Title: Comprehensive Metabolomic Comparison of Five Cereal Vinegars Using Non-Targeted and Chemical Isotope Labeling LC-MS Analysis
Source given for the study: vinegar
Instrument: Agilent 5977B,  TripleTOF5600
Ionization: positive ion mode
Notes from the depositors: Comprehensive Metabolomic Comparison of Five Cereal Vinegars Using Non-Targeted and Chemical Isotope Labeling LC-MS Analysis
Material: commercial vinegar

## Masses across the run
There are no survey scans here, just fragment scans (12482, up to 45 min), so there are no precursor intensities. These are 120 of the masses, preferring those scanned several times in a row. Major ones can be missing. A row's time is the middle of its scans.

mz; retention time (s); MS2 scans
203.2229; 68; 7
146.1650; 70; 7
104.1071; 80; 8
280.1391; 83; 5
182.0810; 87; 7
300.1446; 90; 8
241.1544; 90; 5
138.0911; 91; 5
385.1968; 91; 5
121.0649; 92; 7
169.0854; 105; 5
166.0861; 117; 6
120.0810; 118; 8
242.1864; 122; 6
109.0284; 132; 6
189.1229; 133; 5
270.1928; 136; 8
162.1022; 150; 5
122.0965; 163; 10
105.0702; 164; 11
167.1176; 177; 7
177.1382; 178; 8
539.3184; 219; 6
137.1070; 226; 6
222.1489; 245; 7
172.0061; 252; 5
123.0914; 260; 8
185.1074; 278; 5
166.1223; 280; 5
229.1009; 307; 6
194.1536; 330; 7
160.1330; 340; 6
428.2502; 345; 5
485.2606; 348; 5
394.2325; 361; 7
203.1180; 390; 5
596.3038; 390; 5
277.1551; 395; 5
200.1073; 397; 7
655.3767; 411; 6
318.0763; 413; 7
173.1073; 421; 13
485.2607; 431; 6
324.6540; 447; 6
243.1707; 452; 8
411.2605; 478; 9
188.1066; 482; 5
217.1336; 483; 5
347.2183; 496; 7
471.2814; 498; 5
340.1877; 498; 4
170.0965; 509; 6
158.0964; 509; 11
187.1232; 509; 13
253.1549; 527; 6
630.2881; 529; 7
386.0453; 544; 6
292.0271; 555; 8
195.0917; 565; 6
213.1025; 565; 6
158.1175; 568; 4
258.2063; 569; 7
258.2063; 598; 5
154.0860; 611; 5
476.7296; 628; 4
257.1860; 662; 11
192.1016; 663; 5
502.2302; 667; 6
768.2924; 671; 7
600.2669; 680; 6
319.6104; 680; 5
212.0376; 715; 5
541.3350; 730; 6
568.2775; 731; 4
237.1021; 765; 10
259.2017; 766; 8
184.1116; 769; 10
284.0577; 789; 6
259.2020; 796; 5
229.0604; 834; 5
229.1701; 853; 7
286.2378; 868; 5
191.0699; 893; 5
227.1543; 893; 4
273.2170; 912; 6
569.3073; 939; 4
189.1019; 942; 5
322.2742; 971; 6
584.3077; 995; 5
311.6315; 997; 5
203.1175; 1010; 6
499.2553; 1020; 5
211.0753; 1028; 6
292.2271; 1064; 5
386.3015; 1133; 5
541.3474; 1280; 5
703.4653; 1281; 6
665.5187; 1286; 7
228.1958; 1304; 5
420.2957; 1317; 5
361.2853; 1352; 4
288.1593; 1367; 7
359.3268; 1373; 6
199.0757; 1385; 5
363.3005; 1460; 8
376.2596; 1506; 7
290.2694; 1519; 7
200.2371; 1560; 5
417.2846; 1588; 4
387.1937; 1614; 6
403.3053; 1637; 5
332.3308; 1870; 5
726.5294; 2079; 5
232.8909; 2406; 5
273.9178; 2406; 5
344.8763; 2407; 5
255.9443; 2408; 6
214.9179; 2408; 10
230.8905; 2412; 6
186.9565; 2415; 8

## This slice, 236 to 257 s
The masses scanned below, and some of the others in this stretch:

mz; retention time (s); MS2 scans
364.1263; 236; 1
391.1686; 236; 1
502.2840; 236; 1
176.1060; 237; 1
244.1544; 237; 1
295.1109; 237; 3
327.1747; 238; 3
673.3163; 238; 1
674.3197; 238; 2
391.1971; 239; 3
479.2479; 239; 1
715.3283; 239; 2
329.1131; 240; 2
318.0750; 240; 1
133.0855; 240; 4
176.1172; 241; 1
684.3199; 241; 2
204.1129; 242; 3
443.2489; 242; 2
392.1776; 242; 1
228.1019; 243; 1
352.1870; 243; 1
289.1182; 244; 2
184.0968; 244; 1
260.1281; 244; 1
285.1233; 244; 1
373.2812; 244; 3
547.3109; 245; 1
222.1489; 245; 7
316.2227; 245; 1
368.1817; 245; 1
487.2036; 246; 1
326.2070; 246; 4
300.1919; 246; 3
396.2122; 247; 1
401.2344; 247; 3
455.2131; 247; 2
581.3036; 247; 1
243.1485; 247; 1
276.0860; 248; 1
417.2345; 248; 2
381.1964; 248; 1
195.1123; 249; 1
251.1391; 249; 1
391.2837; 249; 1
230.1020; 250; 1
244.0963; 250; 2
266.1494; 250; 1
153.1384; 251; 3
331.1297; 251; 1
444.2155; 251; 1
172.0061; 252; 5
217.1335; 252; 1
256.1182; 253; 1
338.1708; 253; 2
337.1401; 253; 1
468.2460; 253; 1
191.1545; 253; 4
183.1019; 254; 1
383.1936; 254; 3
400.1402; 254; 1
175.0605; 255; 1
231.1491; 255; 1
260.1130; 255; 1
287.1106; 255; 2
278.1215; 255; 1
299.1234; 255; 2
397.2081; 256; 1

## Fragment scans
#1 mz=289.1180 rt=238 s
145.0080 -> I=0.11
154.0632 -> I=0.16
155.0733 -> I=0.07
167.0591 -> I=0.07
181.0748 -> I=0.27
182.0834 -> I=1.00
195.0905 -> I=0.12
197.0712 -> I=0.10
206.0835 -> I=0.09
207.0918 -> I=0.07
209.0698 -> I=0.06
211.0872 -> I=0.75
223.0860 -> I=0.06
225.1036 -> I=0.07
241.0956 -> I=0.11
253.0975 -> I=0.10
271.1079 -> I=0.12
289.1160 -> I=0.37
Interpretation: Likely formula C15H16N2O4 ([M+H]+, ion C15H17N2O4+). Confidence 0.99.
Chance of each structure for C15H16N2O4 [M+H]+: OCC(O)C(O)C(O)c1nccc2c1[nH]c1ccccc12 (in silico), p=0.15; other, p=0.85
Annotated peaks: 154.0632 C8H10O3+•; 181.0748 C9H11NO3+•; 182.0834 C12H10N2+•; 195.0905 C10H13NO3+•; 197.0712 C12H9N2O+; 207.0918 C14H11N2+; 211.0872 C13H11N2O+; 223.0860 C14H11N2O+; 225.1036 C14H13N2O+; 253.0975 C15H13N2O2+; 271.1079 C15H15N2O3+; 289.1160 precursor

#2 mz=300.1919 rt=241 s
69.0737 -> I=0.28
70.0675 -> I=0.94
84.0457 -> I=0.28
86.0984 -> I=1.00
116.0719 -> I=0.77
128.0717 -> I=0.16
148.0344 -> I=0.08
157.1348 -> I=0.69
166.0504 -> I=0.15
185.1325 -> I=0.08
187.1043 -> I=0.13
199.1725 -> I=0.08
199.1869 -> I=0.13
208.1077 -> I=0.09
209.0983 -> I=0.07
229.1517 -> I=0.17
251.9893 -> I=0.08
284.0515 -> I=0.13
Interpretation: Likely formula C14H25N3O4 ([M+H]+, ion C14H26N3O4+). Much of the strong signal is not assigned to this ion.

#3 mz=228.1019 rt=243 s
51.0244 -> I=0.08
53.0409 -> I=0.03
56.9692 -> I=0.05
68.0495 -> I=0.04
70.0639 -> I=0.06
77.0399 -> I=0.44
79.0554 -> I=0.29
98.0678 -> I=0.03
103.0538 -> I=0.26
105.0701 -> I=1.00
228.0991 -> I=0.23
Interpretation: Tentative composition C14H14NO2+. Confidence 0.69.
Annotated peaks: 68.0495 C4H6N+; 77.0399 C6H5+; 79.0554 C6H7+; 103.0538 C8H7+; 105.0701 C8H9+

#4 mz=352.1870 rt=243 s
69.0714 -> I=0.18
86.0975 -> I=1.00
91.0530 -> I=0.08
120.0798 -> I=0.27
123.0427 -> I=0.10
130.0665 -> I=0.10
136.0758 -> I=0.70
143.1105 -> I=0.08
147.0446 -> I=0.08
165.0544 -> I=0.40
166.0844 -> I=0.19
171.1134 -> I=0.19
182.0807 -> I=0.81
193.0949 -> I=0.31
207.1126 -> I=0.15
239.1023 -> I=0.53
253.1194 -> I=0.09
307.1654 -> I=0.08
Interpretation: Likely formula C17H25N3O5 ([M+H]+, ion C17H26N3O5+). Confidence 0.94. Likely class: Polypeptides.
Chance of each structure for C17H25N3O5 [M+H]+: Leu-Gly-Tyr, CC(C)CC(N)C(=O)NCC(=O)NC(Cc1ccc(O)cc1)C(=O)O, p=0.51; Ile-Gly-Tyr, CCC(C)C(N)C(=O)NCC(=O)NC(Cc1ccc(O)cc1)C(=O)O, p=0.07; Gly-Leu-Tyr, CC(C)CC(NC(=O)CN)C(=O)NC(Cc1ccc(O)cc1)C(=O)O, p=0.04; other, p=0.38
Annotated peaks: 86.0975 C5H12N+; 123.0427 C5H5N3O+•; 130.0665 C9H8N+; 136.0758 C8H10NO+; 147.0446 C9H7O2+; 165.0544 C9H9O3+; 171.1134 C8H15N2O2+; 182.0807 C9H12NO3+; 207.1126 C11H15N2O2+; 239.1023 C11H15N2O4+; 253.1194 C12H17N2O4+; 307.1654 C16H23N2O4+

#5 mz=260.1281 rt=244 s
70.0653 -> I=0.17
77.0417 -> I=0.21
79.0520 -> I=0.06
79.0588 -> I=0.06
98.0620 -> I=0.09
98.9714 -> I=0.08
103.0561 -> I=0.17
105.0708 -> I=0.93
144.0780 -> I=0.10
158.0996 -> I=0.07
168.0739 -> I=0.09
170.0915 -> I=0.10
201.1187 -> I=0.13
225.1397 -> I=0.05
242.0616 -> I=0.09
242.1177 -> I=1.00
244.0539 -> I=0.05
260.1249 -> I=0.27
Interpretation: Likely formula C15H17NO3 ([M+H]+, ion C15H18NO3+). Confidence 0.85.
Annotated peaks: 70.0653 C4H8N+; 105.0708 C8H9+; 242.1177 C15H16NO2+

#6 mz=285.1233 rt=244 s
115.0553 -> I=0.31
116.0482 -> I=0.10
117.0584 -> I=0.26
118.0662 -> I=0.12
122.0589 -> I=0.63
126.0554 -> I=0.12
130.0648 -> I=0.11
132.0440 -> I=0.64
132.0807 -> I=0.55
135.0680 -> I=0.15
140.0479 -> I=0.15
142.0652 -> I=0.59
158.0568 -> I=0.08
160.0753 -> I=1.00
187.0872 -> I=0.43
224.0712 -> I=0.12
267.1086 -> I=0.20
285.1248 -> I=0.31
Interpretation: Likely formula C16H16N2O3 ([M+H]+, ion C16H17N2O3+). Confidence 0.97.
Annotated peaks: 115.0553 C9H7+; 117.0584 C8H7N+•; 118.0662 C8H8N+; 126.0554 C6H8NO2+; 130.0648 C9H8N+; 132.0440 C8H6NO+; 132.0807 C9H10N+; 135.0680 C8H9NO+•; 140.0479 C7H8O3+•; 142.0652 C10H8N+; 160.0753 C10H10NO+; 187.0872 C11H11N2O+; 224.0712 C14H10NO2+; 285.1248 precursor

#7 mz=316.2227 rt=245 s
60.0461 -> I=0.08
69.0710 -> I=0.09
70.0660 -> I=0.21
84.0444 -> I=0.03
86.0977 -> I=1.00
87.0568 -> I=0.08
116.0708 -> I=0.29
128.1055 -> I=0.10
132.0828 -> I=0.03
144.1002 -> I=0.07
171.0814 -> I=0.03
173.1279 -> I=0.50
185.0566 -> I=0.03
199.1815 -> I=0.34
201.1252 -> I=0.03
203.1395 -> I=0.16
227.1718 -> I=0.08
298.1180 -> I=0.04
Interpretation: Likely formula C15H29N3O4 ([M+H]+, ion C15H30N3O4+). Confidence 0.96.
Annotated peaks: 69.0710 C5H9+; 70.0660 C4H8N+; 86.0977 C5H12N+; 116.0708 C5H10NO2+; 173.1279 C8H17N2O2+; 199.1815 C11H23N2O+; 203.1395 C9H19N2O3+

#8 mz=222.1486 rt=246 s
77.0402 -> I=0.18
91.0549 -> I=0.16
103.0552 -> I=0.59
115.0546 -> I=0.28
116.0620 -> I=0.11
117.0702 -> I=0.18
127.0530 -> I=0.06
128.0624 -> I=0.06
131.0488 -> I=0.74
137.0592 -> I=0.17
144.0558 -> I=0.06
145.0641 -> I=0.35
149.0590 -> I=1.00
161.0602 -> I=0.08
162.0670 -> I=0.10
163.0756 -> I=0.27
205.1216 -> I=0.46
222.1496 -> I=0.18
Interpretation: Composition C13H20NO2+; not identified further. Confidence 1.00. Likely class: Tetrahydroisoquinolines.
Annotated peaks: 91.0549 C7H7+; 103.0552 C8H7+; 115.0546 C9H7+; 116.0620 C9H8+•; 117.0702 C9H9+; 137.0592 C8H9O2+; 145.0641 C10H9O+; 149.0590 C9H9O2+; 162.0670 C10H10O2+•; 163.0756 C10H11O2+; 205.1216 C13H17O2+; 222.1496 precursor

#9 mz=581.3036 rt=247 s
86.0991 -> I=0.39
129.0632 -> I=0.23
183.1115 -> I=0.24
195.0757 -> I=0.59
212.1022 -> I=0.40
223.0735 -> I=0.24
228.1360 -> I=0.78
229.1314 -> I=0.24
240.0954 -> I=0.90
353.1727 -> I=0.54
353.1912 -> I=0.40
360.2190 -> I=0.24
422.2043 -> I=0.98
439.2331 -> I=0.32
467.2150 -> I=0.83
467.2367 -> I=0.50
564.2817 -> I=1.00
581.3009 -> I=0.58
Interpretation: Precursor loses NH3 to 564.2817.

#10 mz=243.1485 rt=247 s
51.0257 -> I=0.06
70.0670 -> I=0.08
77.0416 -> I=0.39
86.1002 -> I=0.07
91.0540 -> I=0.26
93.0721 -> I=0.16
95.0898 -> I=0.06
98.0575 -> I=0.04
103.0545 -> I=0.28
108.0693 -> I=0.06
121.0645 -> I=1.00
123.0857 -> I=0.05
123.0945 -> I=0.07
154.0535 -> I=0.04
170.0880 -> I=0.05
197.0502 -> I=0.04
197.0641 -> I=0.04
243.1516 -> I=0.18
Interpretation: Tentative composition C15H19N2O+. This spectrum alone may not be enough to confirm it. Confidence 0.78.
Annotated peaks: 91.0540 C7H7+; 103.0545 C8H7+; 121.0645 C8H9O+; 243.1516 precursor

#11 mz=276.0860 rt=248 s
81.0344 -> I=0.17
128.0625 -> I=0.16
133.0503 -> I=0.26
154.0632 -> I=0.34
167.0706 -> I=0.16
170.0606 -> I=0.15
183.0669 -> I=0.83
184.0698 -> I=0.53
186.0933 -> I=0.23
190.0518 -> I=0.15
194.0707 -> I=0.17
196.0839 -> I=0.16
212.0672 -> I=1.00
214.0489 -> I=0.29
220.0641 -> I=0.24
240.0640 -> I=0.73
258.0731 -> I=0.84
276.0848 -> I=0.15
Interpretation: Small ions: 81.0344 C5H5O+.

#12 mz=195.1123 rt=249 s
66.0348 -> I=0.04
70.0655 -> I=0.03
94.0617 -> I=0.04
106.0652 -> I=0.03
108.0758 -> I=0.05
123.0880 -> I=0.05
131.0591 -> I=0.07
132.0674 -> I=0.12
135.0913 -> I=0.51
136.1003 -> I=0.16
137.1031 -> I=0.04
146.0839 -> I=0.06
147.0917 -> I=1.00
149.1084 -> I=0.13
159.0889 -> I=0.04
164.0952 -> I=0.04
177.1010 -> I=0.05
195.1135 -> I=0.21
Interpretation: Likely formula C10H14N2O2 ([M+H]+, ion C10H15N2O2+). Confidence 0.93.
Chance of each structure for C10H14N2O2 [M+H]+: [3-(4,6-dimethylpyrimidin-2-yl)oxetan-3-yl]methanol, Cc1cc(C)nc(C2(CO)COC2)n1, p=0.10; other, p=0.90
Annotated peaks: 135.0913 C8H11N2+; 136.1003 C8H12N2+•; 147.0917 C9H11N2+; 149.1084 C9H13N2+; 195.1135 precursor

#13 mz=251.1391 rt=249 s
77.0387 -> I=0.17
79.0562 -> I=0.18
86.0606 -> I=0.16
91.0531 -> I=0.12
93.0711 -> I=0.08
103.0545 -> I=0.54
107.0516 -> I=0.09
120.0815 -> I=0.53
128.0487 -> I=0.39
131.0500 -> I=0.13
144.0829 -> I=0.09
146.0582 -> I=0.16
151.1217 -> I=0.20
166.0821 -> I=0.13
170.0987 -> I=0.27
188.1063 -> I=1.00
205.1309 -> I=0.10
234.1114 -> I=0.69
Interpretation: Small ions: 120.0815 C8H10N+, 103.0545 C8H7+, 93.0711 C7H9+, 86.0606 C4H8NO+, 77.0387 C6H5+.

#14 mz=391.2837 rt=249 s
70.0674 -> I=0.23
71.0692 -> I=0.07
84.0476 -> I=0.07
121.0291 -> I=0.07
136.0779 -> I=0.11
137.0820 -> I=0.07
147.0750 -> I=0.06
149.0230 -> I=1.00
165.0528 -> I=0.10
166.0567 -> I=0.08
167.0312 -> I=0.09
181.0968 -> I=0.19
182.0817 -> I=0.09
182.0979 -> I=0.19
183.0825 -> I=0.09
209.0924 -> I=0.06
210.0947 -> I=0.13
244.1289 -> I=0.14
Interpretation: Likely formula C24H38O4 ([M+H]+, ion C24H39O4+). Confidence 0.90.
Annotated peaks: 121.0291 C7H5O2+; 137.0820 C5H13O4+; 149.0230 C8H5O3+

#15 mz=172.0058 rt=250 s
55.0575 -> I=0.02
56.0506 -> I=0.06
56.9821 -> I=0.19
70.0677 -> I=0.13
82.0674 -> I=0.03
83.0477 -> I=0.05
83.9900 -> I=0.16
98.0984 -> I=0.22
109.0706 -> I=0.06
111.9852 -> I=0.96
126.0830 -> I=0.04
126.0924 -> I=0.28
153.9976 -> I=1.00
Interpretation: Composition C6H6NO3S+; not identified further.

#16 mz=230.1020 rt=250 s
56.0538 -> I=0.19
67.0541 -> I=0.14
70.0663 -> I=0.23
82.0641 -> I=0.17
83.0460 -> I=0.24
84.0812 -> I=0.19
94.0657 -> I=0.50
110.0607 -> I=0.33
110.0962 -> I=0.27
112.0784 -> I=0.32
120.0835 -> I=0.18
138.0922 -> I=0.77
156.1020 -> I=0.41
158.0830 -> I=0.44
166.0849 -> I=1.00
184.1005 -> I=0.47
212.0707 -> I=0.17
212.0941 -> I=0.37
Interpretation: Composition C10H16NO5+; not identified further. Confidence 0.99. Likely class: Carboxylic acids and derivatives.
Annotated peaks: 67.0541 C5H7+; 70.0663 C4H8N+; 84.0812 C5H10N+; 94.0657 C6H8N+; 110.0607 C6H8NO+; 110.0962 C7H12N+; 138.0922 C8H12NO+; 156.1020 C8H14NO2+

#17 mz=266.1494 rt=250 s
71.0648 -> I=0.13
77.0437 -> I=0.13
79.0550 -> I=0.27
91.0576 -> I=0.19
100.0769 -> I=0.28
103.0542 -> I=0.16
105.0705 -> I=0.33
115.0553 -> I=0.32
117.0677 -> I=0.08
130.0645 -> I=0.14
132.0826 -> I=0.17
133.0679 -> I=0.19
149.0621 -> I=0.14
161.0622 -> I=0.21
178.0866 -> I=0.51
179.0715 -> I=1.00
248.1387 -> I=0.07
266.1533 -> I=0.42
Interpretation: Tentative composition C13H20N3O3+. Confidence 0.59.
Annotated peaks: 79.0550 C6H7+; 100.0769 C5H10NO+; 103.0542 C8H7+; 105.0705 C8H9+; 115.0553 C9H7+; 130.0645 C9H8N+; 178.0866 C10H12NO2+; 179.0715 C10H11O3+; 248.1387 C13H18N3O2+; 266.1533 precursor

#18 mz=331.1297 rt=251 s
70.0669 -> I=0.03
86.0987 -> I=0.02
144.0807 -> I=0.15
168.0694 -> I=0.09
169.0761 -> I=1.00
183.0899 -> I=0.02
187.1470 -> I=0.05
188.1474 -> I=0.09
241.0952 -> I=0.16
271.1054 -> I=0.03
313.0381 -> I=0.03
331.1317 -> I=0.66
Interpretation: Precursor loses C6H10O5 to 169.0761. Small ions: 144.0807 C10H10N+.

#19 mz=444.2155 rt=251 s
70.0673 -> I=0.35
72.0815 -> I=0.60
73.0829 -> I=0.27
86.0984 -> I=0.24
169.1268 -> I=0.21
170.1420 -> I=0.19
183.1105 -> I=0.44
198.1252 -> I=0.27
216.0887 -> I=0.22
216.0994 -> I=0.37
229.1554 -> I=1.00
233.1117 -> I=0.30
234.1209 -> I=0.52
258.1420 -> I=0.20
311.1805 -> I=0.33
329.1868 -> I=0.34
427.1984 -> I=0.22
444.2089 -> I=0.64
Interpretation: Small ions: 72.0815 C4H10N+.

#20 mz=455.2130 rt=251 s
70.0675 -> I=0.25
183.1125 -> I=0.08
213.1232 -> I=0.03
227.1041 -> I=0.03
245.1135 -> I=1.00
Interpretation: Composition C20H31N4O8+; not identified further. Confidence 0.96.
Annotated peaks: 183.1125 C9H15N2O2+; 245.1135 C10H17N2O5+

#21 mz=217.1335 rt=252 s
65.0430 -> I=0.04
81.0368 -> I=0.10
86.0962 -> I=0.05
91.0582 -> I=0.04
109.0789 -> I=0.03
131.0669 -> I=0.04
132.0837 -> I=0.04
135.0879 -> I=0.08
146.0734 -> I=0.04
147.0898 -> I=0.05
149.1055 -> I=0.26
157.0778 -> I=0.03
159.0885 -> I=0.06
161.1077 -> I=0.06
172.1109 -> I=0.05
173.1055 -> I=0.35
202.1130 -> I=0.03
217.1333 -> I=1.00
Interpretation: Likely formula C13H16N2O ([M+H]+, ion C13H17N2O+).

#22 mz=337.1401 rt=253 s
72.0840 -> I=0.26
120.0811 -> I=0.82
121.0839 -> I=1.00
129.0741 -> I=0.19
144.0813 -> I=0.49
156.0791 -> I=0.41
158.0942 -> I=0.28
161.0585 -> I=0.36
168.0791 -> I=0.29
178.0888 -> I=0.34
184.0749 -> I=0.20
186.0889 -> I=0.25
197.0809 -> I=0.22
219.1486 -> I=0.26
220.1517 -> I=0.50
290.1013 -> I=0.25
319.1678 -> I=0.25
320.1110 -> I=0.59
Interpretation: Small ions: 144.0813 C10H10N+, 120.0811 C8H10N+.

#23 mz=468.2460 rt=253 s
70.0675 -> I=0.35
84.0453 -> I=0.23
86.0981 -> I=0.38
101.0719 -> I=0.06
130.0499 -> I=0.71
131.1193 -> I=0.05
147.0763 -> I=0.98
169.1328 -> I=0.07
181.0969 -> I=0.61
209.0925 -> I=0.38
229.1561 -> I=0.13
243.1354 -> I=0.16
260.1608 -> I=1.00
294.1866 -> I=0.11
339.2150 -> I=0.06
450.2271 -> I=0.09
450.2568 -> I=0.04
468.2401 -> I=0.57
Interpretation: Small ions: 147.0763 C5H11N2O3+, 131.1193 C6H15N2O+, 130.0499 C5H8NO3+, 101.0719 C4H9N2O+, 84.0453 C4H6NO+.

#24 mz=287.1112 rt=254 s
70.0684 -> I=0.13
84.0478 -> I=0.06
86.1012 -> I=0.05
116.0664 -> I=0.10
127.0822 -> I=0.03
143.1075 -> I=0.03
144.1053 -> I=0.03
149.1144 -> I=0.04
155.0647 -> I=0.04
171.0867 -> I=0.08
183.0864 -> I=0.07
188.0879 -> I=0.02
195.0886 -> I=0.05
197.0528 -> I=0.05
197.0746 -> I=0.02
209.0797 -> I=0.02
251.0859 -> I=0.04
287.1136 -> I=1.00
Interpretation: Small ions: 143.1075 C8H15O2+.

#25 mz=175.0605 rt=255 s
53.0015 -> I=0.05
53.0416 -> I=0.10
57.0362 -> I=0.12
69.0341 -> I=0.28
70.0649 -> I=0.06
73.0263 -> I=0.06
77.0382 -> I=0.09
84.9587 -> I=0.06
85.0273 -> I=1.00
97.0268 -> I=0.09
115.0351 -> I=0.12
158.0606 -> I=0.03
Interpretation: Tentative composition C7H11O5+. This spectrum alone may not be enough to confirm it.

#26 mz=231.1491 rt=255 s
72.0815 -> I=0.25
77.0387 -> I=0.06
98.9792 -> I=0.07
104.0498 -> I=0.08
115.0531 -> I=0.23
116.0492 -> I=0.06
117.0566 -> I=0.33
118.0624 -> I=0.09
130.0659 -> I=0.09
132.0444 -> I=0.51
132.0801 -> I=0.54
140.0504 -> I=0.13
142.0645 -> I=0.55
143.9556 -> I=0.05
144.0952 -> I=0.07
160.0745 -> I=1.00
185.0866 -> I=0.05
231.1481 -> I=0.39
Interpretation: Likely formula C14H18N2O ([M+H]+, ion C14H19N2O+). Confidence 0.99.
Chance of each structure for C14H18N2O [M+H]+: 2'-propan-2-ylspiro[1H-indole-3,3'-pyrrolidine]-2-one, CC(C)C1NCCC12C(=O)Nc1ccccc12, p=0.26; 2'-ethyl-2'-methylspiro[1H-indole-3,3'-pyrrolidine]-2-one, CCC1(C)NCCC12C(=O)Nc1ccccc12, p=0.06; CCCC1NCCC12C(=O)Nc1ccccc12 (in silico), p=0.05; other, p=0.63
Annotated peaks: 72.0815 C4H10N+; 77.0387 C6H5+; 104.0498 C7H6N+; 116.0492 C8H6N+; 117.0566 C8H7N+•; 130.0659 C9H8N+; 132.0444 C8H6NO+; 132.0801 C9H10N+; 142.0645 C10H8N+; 231.1481 precursor

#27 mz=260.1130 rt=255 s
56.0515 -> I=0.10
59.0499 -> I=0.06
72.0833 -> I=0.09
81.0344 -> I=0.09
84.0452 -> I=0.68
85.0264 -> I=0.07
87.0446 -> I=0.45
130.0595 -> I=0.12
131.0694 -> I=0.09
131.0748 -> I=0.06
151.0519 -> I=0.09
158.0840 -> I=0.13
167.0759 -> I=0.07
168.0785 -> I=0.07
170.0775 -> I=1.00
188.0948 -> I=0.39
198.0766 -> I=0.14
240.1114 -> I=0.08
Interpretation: Small ions: 87.0446 C4H7O2+, 84.0452 C4H6NO+, 81.0344 C5H5O+, 59.0499 C3H7O+.

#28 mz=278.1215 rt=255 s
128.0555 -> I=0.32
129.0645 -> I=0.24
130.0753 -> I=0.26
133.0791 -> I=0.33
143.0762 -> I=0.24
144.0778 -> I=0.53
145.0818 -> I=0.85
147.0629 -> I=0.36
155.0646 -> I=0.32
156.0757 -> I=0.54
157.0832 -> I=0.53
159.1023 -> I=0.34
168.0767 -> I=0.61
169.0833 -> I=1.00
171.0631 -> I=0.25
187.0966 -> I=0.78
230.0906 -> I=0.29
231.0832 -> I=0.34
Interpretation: Composition C14H17N2O4+; not identified further. What was isolated is the M+1 isotope of that ion.

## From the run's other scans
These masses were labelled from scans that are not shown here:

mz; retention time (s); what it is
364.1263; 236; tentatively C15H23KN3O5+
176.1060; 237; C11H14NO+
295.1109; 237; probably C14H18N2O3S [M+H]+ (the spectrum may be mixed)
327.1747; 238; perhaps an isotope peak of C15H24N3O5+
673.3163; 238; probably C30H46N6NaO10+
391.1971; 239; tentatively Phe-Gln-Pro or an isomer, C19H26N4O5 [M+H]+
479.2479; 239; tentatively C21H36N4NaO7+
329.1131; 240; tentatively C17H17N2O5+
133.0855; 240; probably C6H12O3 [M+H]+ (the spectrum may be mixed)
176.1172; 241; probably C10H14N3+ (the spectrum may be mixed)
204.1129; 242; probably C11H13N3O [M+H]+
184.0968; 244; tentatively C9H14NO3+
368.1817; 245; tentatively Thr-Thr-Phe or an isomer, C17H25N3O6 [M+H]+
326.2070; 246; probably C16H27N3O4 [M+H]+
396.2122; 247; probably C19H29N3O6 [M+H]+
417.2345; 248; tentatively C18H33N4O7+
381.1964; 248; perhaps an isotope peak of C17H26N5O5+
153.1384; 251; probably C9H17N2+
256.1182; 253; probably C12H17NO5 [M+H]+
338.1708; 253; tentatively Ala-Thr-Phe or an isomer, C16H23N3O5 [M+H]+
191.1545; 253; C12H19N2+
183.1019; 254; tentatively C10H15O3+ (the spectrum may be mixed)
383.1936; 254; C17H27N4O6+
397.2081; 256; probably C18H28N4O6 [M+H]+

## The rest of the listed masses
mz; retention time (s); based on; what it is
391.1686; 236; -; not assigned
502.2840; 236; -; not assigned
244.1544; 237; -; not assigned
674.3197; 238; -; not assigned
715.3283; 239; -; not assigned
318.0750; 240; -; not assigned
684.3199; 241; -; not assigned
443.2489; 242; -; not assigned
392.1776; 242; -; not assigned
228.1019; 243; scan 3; tentatively C14H14NO2+
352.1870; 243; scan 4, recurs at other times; probably C17H25N3O5 [M+H]+ (perhaps background, or a peak's tail)
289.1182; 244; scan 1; probably C15H16N2O4 [M+H]+
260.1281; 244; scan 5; probably C15H17NO3 [M+H]+
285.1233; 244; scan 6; probably C16H16N2O3 [M+H]+
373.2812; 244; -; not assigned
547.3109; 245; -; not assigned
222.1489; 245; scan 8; C13H20NO2+
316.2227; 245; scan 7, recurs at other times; probably C15H29N3O4 [M+H]+ (perhaps background, or a peak's tail)
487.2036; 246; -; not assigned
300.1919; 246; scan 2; probably C14H25N3O4 [M+H]+ (the spectrum may be mixed)
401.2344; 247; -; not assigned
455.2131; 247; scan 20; C20H31N4O8+
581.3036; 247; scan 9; not assigned
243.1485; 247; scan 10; tentatively C15H19N2O+
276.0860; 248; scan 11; not assigned
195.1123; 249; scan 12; probably C10H14N2O2 [M+H]+
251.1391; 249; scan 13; not assigned
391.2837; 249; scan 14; probably C24H38O4 [M+H]+
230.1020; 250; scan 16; C10H16NO5+
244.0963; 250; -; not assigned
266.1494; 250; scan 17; tentatively C13H20N3O3+
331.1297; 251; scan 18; not assigned
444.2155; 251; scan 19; not assigned
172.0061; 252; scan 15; probably C6H6NO3S+
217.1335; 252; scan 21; probably C13H16N2O [M+H]+
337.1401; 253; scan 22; not assigned
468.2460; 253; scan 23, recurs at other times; not assigned (perhaps background, or a peak's tail)
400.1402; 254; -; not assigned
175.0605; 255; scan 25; tentatively C7H11O5+
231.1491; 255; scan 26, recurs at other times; probably C14H18N2O [M+H]+ (perhaps background, or a peak's tail)
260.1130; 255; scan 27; not assigned
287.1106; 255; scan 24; not assigned
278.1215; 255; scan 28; perhaps an isotope peak of C14H17N2O4+
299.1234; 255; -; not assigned